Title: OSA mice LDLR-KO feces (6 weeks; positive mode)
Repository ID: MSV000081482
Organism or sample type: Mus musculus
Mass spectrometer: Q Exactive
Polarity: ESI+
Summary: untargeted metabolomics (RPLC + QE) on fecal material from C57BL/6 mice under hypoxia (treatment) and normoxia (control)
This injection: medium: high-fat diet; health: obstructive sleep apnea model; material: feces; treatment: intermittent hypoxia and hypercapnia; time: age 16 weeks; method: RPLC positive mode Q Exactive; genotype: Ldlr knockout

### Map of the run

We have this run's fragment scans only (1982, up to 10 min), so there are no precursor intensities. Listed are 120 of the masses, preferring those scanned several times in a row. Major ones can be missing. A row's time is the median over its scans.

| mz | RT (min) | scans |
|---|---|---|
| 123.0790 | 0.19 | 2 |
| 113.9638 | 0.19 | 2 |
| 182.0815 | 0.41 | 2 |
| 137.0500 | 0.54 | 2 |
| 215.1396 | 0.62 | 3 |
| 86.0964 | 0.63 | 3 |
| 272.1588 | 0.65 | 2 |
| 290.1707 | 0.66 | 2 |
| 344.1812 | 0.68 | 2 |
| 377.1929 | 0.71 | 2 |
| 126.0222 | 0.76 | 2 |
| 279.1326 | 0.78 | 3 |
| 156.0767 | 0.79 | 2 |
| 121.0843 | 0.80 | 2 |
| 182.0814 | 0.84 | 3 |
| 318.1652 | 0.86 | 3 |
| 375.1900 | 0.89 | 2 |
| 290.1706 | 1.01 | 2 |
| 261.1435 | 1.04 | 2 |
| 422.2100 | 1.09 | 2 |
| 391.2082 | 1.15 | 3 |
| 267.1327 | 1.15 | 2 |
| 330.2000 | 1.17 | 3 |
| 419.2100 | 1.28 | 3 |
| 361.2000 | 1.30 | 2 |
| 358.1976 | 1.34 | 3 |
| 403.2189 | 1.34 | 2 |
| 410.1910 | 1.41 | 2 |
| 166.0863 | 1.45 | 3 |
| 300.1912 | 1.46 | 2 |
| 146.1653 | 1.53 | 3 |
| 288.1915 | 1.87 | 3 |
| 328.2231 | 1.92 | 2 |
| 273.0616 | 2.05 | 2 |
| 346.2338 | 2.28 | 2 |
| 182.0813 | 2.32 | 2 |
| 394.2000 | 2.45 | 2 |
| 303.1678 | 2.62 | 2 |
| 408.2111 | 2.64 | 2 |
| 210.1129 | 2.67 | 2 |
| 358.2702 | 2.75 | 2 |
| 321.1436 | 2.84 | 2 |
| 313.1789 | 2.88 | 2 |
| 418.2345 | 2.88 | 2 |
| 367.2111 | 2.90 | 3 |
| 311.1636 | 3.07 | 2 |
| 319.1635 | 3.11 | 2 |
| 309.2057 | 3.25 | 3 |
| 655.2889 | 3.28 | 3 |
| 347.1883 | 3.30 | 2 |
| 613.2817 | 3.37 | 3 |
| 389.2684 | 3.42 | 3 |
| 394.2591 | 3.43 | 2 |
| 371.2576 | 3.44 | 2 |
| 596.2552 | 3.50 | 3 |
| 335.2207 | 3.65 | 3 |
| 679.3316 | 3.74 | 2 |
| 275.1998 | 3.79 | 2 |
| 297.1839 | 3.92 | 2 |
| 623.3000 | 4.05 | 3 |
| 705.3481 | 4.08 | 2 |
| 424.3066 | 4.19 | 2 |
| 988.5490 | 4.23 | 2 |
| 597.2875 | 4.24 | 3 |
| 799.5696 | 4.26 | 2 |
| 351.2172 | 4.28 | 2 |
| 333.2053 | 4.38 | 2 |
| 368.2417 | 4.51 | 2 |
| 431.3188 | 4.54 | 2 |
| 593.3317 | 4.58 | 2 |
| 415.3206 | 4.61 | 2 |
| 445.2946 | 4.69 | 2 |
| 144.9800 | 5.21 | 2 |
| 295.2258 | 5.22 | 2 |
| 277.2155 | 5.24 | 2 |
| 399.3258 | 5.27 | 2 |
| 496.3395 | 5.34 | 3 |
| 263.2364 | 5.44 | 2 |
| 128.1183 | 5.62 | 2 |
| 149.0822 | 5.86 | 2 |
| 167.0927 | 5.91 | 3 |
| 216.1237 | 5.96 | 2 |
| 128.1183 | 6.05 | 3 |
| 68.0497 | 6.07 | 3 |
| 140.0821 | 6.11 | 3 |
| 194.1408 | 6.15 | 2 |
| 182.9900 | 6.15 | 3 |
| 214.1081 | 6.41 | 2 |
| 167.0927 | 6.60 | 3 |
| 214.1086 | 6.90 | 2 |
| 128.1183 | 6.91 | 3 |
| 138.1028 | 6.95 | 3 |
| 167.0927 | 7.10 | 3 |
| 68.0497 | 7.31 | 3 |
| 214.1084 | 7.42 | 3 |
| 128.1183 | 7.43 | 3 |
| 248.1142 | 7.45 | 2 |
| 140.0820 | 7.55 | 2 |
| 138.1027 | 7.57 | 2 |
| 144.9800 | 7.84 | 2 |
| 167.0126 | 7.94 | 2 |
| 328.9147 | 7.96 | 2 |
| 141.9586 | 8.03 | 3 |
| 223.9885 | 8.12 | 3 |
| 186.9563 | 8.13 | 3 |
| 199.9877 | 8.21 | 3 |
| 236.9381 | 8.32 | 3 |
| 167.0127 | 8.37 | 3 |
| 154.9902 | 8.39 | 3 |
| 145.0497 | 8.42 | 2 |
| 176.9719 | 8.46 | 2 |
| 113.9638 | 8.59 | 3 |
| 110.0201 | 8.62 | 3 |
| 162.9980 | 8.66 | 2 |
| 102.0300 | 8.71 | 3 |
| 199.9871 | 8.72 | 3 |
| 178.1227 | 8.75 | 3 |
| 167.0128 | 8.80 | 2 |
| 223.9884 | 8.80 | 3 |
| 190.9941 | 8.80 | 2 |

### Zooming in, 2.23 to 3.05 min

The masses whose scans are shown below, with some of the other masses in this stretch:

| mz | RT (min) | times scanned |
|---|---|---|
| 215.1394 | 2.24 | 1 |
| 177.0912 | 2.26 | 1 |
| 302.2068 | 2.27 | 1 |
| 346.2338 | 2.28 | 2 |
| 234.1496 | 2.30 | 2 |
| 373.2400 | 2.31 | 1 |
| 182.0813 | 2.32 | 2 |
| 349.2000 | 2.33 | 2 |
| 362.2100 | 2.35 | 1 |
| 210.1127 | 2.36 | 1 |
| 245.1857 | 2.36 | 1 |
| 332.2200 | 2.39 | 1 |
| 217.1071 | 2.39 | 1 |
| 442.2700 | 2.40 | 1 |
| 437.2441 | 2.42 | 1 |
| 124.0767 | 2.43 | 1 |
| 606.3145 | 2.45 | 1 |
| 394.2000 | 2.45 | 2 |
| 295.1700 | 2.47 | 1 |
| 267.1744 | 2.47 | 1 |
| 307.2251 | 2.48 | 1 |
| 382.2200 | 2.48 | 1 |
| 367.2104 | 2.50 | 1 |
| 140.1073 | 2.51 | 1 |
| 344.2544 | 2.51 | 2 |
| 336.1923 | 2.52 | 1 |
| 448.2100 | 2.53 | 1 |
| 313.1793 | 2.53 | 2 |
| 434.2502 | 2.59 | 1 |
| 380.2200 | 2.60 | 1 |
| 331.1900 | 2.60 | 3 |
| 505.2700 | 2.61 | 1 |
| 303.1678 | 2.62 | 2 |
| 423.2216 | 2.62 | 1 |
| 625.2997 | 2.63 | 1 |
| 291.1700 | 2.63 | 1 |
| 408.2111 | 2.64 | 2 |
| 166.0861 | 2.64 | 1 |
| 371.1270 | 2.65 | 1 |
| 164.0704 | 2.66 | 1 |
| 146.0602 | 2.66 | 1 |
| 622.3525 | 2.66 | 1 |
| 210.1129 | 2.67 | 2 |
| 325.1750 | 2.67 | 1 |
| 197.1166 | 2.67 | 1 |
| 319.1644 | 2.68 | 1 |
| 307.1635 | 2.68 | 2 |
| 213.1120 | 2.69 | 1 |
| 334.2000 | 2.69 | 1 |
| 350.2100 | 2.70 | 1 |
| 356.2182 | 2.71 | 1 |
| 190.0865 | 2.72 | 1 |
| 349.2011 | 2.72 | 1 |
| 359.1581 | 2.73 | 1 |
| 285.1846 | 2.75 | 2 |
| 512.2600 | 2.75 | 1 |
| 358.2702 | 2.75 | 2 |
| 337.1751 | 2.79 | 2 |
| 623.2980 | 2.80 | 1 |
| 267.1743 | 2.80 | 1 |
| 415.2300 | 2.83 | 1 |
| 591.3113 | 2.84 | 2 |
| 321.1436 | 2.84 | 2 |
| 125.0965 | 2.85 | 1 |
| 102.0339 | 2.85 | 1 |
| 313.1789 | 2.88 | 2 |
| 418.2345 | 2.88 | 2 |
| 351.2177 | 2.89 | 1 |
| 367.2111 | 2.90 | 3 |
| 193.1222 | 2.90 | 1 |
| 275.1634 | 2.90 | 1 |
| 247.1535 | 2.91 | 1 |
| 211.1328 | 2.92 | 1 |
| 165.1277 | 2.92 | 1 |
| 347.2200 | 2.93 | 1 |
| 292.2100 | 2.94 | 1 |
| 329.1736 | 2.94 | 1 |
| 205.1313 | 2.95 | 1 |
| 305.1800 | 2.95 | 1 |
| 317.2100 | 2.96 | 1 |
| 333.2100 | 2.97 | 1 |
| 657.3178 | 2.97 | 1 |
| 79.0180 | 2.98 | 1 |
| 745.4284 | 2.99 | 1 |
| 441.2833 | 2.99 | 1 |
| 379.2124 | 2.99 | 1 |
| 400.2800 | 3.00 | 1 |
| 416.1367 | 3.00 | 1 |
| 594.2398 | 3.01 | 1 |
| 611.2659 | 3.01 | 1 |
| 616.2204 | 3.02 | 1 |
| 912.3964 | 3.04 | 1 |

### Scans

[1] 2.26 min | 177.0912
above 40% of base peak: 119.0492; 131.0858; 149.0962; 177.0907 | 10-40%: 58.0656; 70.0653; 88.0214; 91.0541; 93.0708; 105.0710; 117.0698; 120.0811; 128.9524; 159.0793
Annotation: Neutral losses: CO to 149.0962, CH2O2 to 131.0858, C2H4O2 to 117.0698. Low-mass fragments fit 131.0858 C10H11+, 120.0811 C8H10N+, 117.0698 C9H9+, 91.0541 C7H7+, 58.0656 C3H8N+.

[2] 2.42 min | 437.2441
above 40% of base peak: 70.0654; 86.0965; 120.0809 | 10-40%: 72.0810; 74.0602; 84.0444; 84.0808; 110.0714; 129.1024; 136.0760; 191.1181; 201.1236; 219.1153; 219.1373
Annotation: Low-mass fragments fit 120.0809 C8H10N+, 86.0965 C5H12N+, 74.0602 C3H8NO+, 72.0810 C4H10N+, 70.0654 C4H8N+. Tentative formulas, best first: C18H37N4O6S+, score 0.10; C21H38N2NaO4S+, score 0.08.

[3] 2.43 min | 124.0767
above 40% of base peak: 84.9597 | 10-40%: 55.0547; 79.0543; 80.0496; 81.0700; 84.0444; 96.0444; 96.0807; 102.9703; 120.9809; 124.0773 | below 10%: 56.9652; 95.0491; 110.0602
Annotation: Neutral losses: CO to 96.0807, C2H4 to 96.0444, HNCO to 81.0700, CH3NO to 79.0543. Best ion formula, uncertain: C7H10NO+. This spectrum alone may not be enough to confirm it.

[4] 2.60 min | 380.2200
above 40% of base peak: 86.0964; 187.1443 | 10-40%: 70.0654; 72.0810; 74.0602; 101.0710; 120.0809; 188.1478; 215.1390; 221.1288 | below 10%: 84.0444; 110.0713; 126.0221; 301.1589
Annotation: [M+H]+ of C19H29N3O5; a weak lead is Thr-Ile-Phe, CCC(C)C(NC(=O)C(N)C(C)O)C(=O)NC(Cc1ccccc1)C(=O)O or something close to it. Confidence 0.52. Class: Polypeptides.
Candidates for C19H29N3O5 [M+H]+, with the chance of each: 44% Thr-Ile-Phe, CCC(C)C(NC(=O)C(N)C(C)O)C(=O)NC(Cc1ccccc1)C(=O)O; 7% Thr-Leu-Phe, CC(C)CC(NC(=O)C(N)C(C)O)C(=O)NC(Cc1ccccc1)C(=O)O; 49% none of these

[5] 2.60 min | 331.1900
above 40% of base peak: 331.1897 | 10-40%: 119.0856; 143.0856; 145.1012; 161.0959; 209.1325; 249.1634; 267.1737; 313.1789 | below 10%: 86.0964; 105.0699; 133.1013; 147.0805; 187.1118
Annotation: Neutral losses: H2O to 313.1789, CH2O2 + H2O to 267.1737. Low-mass fragments fit 145.1012 C11H13+, 143.0856 C11H11+, 133.1013 C10H13+, 119.0856 C9H11+, 105.0699 C8H9+.

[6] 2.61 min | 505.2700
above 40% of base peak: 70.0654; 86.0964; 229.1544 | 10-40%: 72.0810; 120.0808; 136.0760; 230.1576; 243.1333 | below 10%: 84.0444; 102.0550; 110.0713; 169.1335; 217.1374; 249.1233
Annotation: Fragment formulas: 229.1544 C11H21N2O3+, 70.0654 C4H8N+. Ion C25H37N4O7+, likely [M+H]+ of C25H36N4O7; structure open. Confidence 0.80.

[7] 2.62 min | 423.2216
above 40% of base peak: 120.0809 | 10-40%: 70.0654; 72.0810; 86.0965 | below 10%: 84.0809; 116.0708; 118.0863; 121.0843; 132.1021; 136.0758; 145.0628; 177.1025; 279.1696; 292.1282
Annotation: Ion C20H31N4O6+, likely [M+H]+ of C20H30N4O6; structure open. A better scan would help confirm this. Confidence 0.82.

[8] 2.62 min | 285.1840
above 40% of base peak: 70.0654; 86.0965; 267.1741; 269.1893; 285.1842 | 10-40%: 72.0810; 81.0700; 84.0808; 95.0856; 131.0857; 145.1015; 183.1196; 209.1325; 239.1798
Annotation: Neutral losses: H2O to 267.1741, CH2O2 to 239.1798. Low-mass fragments fit 145.1015 C11H13+, 95.0856 C7H11+, 86.0965 C5H12N+, 72.0810 C4H10N+, 70.0654 C4H8N+.

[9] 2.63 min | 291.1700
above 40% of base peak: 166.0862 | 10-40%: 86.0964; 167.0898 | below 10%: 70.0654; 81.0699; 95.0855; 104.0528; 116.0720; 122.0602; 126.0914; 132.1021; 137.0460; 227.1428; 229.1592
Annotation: Low-mass fragments fit 86.0964 C5H12N+, 70.0654 C4H8N+. Tentative formulas, best first: C16H23N2O3+, score 0.36.

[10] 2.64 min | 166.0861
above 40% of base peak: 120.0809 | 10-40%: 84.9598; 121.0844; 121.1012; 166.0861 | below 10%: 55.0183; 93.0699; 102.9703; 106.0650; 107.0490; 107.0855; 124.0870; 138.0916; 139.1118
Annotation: Neutral losses: CH2O2 to 120.0809. Fragment formulas: 138.0916 C8H12NO+, 120.0809 C8H10N+, 107.0855 C8H11+, 106.0650 C7H8N+, 93.0699 C7H9+, 55.0183 C3H3O+. Ion C9H12NO2+, likely [M+H]+ of C9H11NO2; structure open. Confidence 0.90.
Candidates, with the chance of each: 7% Cinnamic acid, O=C(O)C=Cc1ccccc1 as [M+NH4]+; 3% Phenylalanine, NC(Cc1ccccc1)C(=O)O as [M+H]+; 90% none of these

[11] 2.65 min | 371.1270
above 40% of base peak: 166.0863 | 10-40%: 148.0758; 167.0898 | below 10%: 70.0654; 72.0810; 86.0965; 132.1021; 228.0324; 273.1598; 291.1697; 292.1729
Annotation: Low-mass fragments fit 86.0965 C5H12N+. Tentative formulas, best first: C16H23N2O6S+, score 0.35.

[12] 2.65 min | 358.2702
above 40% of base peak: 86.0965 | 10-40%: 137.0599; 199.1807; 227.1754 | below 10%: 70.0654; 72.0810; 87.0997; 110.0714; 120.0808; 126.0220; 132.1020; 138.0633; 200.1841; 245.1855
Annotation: Ion C18H36N3O4+, likely [M+H]+ of C18H35N3O4; structure open. Confidence 0.96.
Candidates for C18H35N3O4 [M+H]+, with the chance of each: 15% Leu-leu-leu, CC(C)CC(N)C(=O)NC(CC(C)C)C(=O)NC(CC(C)C)C(=O)O; 4% Ile-Ile-Ile, CCC(C)C(N)C(=O)NC(C(=O)NC(C(=O)O)C(C)CC)C(C)CC; 81% none of these

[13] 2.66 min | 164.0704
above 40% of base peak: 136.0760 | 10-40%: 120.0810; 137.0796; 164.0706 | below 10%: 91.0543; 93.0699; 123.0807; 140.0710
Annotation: Neutral losses: CO to 136.0760, CO2 to 120.0810. [M+H-H2O]+ of C9H11NO3; a weak lead is Tyrosine, NC(Cc1ccc(O)cc1)C(=O)O or something close to it. Confidence 0.58.
Candidates for C9H11NO3 [M+H-H2O]+, with the chance of each: 7% Tyrosine, NC(Cc1ccc(O)cc1)C(=O)O; 3% 3-Hydroxyphenylalanine, NC(Cc1cccc(O)c1)C(=O)O; 90% none of these

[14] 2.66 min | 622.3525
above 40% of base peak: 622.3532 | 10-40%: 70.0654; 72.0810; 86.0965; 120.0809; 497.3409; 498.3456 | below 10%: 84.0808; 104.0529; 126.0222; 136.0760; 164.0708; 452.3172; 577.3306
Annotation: Neutral losses: CH3NO to 577.3306. Low-mass fragments fit 120.0809 C8H10N+, 86.0965 C5H12N+, 84.0808 C5H10N+, 72.0810 C4H10N+, 70.0654 C4H8N+.

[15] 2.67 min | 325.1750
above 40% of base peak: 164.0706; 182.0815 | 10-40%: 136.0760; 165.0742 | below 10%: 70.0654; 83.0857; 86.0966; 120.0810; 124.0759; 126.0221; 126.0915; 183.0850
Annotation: Best ion formula, uncertain: C16H25N2O5+. This spectrum alone may not be enough to confirm it. Confidence 0.67.

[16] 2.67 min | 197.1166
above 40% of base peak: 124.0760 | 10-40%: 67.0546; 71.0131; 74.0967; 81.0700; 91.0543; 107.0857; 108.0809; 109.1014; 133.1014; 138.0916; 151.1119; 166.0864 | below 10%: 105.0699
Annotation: Neutral losses: CH2O2 to 151.1119, CH2O2 + H2O to 133.1014. Fragments: 133.1014 C10H13+, 109.1014 C8H13+, 67.0546 C5H7+. Ion formula C11H17O3+; adduct and structure open. Much of the strong signal is not assigned to this ion.

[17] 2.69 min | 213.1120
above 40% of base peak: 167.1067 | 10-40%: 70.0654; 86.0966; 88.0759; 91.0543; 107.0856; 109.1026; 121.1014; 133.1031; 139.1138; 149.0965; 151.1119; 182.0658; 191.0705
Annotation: Neutral losses: CH2O2 to 167.1067, CH2O2 + H2O to 149.0965. Low-mass fragments fit 121.1014 C9H13+, 107.0856 C8H11+, 91.0543 C7H7+, 88.0759 C4H10NO+, 70.0654 C4H8N+.

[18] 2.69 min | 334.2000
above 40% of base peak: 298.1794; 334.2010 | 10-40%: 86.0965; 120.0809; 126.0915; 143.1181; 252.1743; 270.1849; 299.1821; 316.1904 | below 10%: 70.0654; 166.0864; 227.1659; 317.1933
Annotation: Neutral losses: H2O to 316.1904, 2 H2O to 298.1794, CH2O2 + H2O to 270.1849. Best ion formula, uncertain: C19H28NO4+. A better scan would help confirm this. Confidence 0.70.

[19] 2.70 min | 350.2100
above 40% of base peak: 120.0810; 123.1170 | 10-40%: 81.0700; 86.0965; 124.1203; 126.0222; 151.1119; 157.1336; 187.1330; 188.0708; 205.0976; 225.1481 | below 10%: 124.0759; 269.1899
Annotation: Ion C18H28N3O4+, likely [M+H]+ of C18H27N3O4; structure open. A better scan would help confirm this. Confidence 0.77.
Candidates for C18H27N3O4 [M+H]+, with the chance of each: 6% Ala-Ile-Phe, CCC(C)C(NC(=O)C(C)N)C(=O)NC(Cc1ccccc1)C(=O)O; 4% Leu-Ala-Phe, CC(C)CC(N)C(=O)NC(C)C(=O)NC(Cc1ccccc1)C(=O)O; 90% none of these

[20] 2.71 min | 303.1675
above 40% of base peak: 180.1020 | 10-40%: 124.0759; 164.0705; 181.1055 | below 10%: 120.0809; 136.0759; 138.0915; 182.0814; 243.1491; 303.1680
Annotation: Best ion formula, uncertain: C17H23N2O3+. Confidence 0.53.

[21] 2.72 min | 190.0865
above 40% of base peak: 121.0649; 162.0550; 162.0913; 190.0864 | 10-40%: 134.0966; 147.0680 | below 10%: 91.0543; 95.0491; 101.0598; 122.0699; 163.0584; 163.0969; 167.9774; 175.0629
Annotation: Neutral losses: CO to 162.0913, C2H4 to 162.0550. Fragments: 162.0913 C10H12NO+, 162.0550 C9H8NO2+, 134.0966 C9H12N+, 121.0649 C8H9O+, 95.0491 C6H7O+, 91.0543 C7H7+. Best ion formula, uncertain: C11H12NO2+. Confidence 0.70.

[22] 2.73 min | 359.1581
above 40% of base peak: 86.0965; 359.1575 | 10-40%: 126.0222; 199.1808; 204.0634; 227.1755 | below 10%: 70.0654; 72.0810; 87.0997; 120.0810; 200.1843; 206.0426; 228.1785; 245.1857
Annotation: Ion C17H24N2NaO5+, likely [M+Na]+ of C17H24N2O5; structure open. Confidence 0.76.

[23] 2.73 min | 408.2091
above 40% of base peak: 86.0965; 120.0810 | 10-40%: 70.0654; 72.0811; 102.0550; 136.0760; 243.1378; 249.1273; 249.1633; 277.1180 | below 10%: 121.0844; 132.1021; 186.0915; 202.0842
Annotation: Best ion formula, uncertain: C20H30N3O6+. A better scan would help confirm this. Confidence 0.67.
Candidates for C20H29N3O6 [M+H]+, with the chance of each: 19% Phe-Glu-Leu, CC(C)CC(NC(=O)C(CCC(=O)O)NC(=O)C(N)Cc1ccccc1)C(=O)O; 9% Phe-Glu-Ile, CCC(C)C(NC(=O)C(CCC(=O)O)NC(=O)C(N)Cc1ccccc1)C(=O)O; 72% none of these

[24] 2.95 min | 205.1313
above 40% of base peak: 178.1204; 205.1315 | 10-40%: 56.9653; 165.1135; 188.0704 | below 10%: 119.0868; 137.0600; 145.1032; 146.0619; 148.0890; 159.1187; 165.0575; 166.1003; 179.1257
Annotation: Neutral losses: HCN to 178.1204. Best ion formula, uncertain: C10H18N2NaO+. A better scan would help confirm this. Confidence 0.83.

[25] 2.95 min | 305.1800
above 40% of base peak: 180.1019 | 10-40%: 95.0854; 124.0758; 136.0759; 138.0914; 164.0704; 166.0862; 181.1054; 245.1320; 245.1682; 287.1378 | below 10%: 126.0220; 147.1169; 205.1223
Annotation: Low-mass fragments fit 147.1169 C11H15+, 95.0854 C7H11+.

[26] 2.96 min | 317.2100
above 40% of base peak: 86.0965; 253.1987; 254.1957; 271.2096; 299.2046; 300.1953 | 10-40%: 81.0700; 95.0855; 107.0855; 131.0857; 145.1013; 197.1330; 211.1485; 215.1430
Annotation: Low-mass fragments fit 145.1013 C11H13+, 131.0857 C10H11+, 107.0855 C8H11+, 95.0855 C7H11+, 86.0965 C5H12N+.

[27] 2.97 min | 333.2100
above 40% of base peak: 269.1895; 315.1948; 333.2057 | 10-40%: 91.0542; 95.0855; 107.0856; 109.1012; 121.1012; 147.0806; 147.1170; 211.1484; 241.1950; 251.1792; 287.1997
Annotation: Low-mass fragments fit 121.1012 C9H13+, 109.1012 C8H13+, 107.0856 C8H11+, 95.0855 C7H11+, 91.0542 C7H7+.

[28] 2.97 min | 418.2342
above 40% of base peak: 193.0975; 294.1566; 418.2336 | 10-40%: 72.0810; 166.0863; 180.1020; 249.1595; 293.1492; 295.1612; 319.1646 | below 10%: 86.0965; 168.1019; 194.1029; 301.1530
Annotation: Low-mass fragments fit 86.0965 C5H12N+, 72.0810 C4H10N+. Tentative formulas, best first: C22H32N3O5+, score 0.15.

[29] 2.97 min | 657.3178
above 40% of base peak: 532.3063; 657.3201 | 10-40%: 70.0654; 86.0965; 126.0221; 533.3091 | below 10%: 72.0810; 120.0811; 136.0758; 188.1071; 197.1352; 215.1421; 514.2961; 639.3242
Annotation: Low-mass fragments fit 120.0811 C8H10N+, 86.0965 C5H12N+, 72.0810 C4H10N+, 70.0654 C4H8N+.

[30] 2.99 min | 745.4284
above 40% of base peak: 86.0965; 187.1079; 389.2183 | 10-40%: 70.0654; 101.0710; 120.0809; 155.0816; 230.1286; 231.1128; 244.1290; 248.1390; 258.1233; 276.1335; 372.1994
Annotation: Assigned product ions: 187.1079 C8H15N2O3+, 86.0965 C5H12N+. Best ion formula, uncertain: C36H57N8O9+. Confidence 0.69. Class: Polypeptides.

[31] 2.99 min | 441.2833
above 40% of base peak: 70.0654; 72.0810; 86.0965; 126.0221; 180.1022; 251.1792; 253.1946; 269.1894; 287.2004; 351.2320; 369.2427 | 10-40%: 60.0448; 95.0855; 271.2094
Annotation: Low-mass fragments fit 95.0855 C7H11+, 86.0965 C5H12N+, 72.0810 C4H10N+, 70.0654 C4H8N+, 60.0448 C2H6NO+.

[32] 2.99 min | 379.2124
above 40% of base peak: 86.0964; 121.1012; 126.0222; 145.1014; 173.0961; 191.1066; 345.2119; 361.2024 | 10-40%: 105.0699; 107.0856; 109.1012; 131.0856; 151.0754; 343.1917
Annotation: Neutral losses: H2O to 361.2024, 2 H2O to 343.1917. Low-mass fragments fit 145.1014 C11H13+, 131.0856 C10H11+, 121.1012 C9H13+, 105.0699 C8H9+, 86.0964 C5H12N+.

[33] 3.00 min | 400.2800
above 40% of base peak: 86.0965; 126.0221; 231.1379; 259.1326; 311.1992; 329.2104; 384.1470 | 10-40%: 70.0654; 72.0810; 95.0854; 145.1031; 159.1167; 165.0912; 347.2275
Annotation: Low-mass fragments fit 159.1167 C12H15+, 95.0854 C7H11+, 86.0965 C5H12N+, 72.0810 C4H10N+, 70.0654 C4H8N+.

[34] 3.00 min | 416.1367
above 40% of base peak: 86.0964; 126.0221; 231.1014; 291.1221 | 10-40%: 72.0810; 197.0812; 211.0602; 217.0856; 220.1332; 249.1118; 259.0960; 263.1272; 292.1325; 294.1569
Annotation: Ion C18H26NO8S+, likely [M+H]+ of C18H25NO8S; structure open. Confidence 0.78.
Candidates for C18H25NO8S [M+H]+, with the chance of each: 21% COC1=C(OC)C(=O)C(CC=C(C)CCC(=O)NCCS(=O)(=O)O)=C(C)C1=O (in silico); 79% none of these

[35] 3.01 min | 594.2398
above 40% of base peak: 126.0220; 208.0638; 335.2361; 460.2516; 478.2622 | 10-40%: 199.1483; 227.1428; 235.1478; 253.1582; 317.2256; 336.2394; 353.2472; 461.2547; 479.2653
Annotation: Assigned ions: 335.2361 C24H31O+, 317.2256 C24H29+, 208.0638 C7H14NO4S+, 126.0220 C2H8NO3S+. Ion C26H44NO10S2+, likely [M+H]+ of C26H43NO10S2; structure open. Confidence 0.75. Class: Steroids and steroid derivatives.

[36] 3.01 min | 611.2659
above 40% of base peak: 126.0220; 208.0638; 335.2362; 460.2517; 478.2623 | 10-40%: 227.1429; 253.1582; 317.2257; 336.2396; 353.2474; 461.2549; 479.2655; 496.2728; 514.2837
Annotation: Comes out with scan 35, and the two masses fit one molecule, C26H43NO10S2, as [M+H]+ there and [M+NH4]+ here. So this ion is probably C26H47N2O10S2+.

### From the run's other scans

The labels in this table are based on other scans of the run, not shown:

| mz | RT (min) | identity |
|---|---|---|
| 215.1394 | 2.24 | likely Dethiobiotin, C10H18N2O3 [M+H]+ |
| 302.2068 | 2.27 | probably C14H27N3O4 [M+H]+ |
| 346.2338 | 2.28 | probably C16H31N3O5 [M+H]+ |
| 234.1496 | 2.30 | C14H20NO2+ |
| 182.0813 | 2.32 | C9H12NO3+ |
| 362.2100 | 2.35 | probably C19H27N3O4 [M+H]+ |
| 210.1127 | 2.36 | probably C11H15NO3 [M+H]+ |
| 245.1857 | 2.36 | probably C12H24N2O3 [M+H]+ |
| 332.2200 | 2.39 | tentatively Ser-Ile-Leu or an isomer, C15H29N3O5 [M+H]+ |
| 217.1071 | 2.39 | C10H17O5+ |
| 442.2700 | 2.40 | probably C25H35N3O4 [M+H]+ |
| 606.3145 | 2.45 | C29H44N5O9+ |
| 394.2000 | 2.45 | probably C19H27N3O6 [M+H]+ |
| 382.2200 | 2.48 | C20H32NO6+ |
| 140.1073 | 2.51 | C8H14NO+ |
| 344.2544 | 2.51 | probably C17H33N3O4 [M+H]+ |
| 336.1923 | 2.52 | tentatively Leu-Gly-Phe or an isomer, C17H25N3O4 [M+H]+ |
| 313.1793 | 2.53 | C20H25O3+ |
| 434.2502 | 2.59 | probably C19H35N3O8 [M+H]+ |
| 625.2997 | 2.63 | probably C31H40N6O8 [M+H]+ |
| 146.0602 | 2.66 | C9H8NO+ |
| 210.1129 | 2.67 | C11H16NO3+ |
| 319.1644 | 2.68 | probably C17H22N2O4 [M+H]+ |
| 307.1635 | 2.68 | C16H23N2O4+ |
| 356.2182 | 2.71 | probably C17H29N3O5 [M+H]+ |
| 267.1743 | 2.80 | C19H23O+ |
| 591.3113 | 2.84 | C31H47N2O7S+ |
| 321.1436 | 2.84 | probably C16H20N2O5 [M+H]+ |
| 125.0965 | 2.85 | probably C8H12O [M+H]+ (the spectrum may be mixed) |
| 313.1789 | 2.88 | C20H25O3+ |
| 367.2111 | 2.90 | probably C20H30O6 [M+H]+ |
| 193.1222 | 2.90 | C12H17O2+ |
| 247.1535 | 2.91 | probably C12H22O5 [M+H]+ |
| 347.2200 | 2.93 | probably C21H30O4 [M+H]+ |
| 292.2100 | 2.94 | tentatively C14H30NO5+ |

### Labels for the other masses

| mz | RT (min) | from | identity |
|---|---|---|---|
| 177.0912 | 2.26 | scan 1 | unknown |
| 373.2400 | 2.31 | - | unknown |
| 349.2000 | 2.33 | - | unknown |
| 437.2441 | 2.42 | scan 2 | unknown |
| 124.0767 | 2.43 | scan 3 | tentatively C7H10NO+ |
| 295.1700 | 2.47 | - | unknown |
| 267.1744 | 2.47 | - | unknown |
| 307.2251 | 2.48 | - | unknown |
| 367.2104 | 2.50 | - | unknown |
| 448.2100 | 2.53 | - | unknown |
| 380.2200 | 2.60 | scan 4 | tentatively Thr-Ile-Phe or an isomer, C19H29N3O5 [M+H]+ |
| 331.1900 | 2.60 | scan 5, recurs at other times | unknown (perhaps background, or a peak's tail) |
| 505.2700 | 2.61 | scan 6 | probably C25H36N4O7 [M+H]+ |
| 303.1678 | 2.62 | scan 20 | tentatively C17H23N2O3+ |
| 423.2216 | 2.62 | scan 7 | probably C20H30N4O6 [M+H]+ |
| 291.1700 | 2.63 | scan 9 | unknown |
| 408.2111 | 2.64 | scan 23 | tentatively C20H30N3O6+ |
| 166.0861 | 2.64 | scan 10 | probably C9H11NO2 [M+H]+ |
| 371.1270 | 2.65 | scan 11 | unknown |
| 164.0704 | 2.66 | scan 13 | tentatively Tyrosine or an isomer, C9H11NO3 [M+H-H2O]+ |
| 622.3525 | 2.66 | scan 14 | unknown |
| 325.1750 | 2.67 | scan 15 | tentatively C16H25N2O5+ |
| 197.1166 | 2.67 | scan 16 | probably C11H17O3+ (the spectrum may be mixed) |
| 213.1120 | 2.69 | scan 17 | unknown |
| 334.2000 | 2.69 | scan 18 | tentatively C19H28NO4+ |
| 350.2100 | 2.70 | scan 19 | probably C18H27N3O4 [M+H]+ |
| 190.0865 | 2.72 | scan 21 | tentatively C11H12NO2+ |
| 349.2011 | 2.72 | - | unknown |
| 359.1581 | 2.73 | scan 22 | probably C17H24N2O5 [M+Na]+ |
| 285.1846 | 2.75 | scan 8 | unknown |
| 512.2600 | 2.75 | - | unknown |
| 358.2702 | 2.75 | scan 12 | probably C18H35N3O4 [M+H]+ |
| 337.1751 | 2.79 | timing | probably [M+H]+ of the molecule that gives 359.1581 (C17H24N2O5) |
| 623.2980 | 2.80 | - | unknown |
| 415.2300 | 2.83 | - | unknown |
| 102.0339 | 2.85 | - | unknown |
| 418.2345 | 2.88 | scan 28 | unknown |
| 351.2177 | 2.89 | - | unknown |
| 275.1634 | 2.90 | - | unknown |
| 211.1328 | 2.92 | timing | probably [M+H-2H2O]+ of the molecule that gives 247.1535 (C12H22O5) |
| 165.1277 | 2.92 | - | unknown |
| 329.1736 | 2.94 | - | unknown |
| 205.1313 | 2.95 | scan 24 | tentatively C10H18N2NaO+ |
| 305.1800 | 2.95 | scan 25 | unknown |
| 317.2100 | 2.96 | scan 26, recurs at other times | unknown (perhaps background, or a peak's tail) |
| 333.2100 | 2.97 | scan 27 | unknown |
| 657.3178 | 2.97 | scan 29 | unknown |
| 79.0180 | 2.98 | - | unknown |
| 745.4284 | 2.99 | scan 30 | tentatively C36H57N8O9+ |
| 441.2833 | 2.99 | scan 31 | unknown |
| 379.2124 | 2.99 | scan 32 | unknown |
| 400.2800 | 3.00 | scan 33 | unknown |
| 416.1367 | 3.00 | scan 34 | probably C18H25NO8S [M+H]+ |
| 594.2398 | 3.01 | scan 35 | probably C26H43NO10S2 [M+H]+ |
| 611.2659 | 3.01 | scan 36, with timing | probably [M+NH4]+ of the molecule that gives 594.2398 (C26H43NO10S2) |
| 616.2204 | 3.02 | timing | probably [M+Na]+ of the molecule that gives 594.2398 (C26H43NO10S2) |
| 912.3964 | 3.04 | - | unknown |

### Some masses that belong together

- At 2.73 min, 2 masses probably come from one molecule, C17H24N2O5: 359.1581 [M+Na]+ and 337.1751 [M+H]+.
- At 2.91 min, 2 masses probably come from one molecule, C12H22O5: 247.1535 [M+H]+ and 211.1328 [M+H-2H2O]+.
- At 3.01 min, 3 masses probably come from one molecule, C26H43NO10S2: 594.2398 [M+H]+, 616.2204 [M+Na]+ and 611.2659 [M+NH4]+.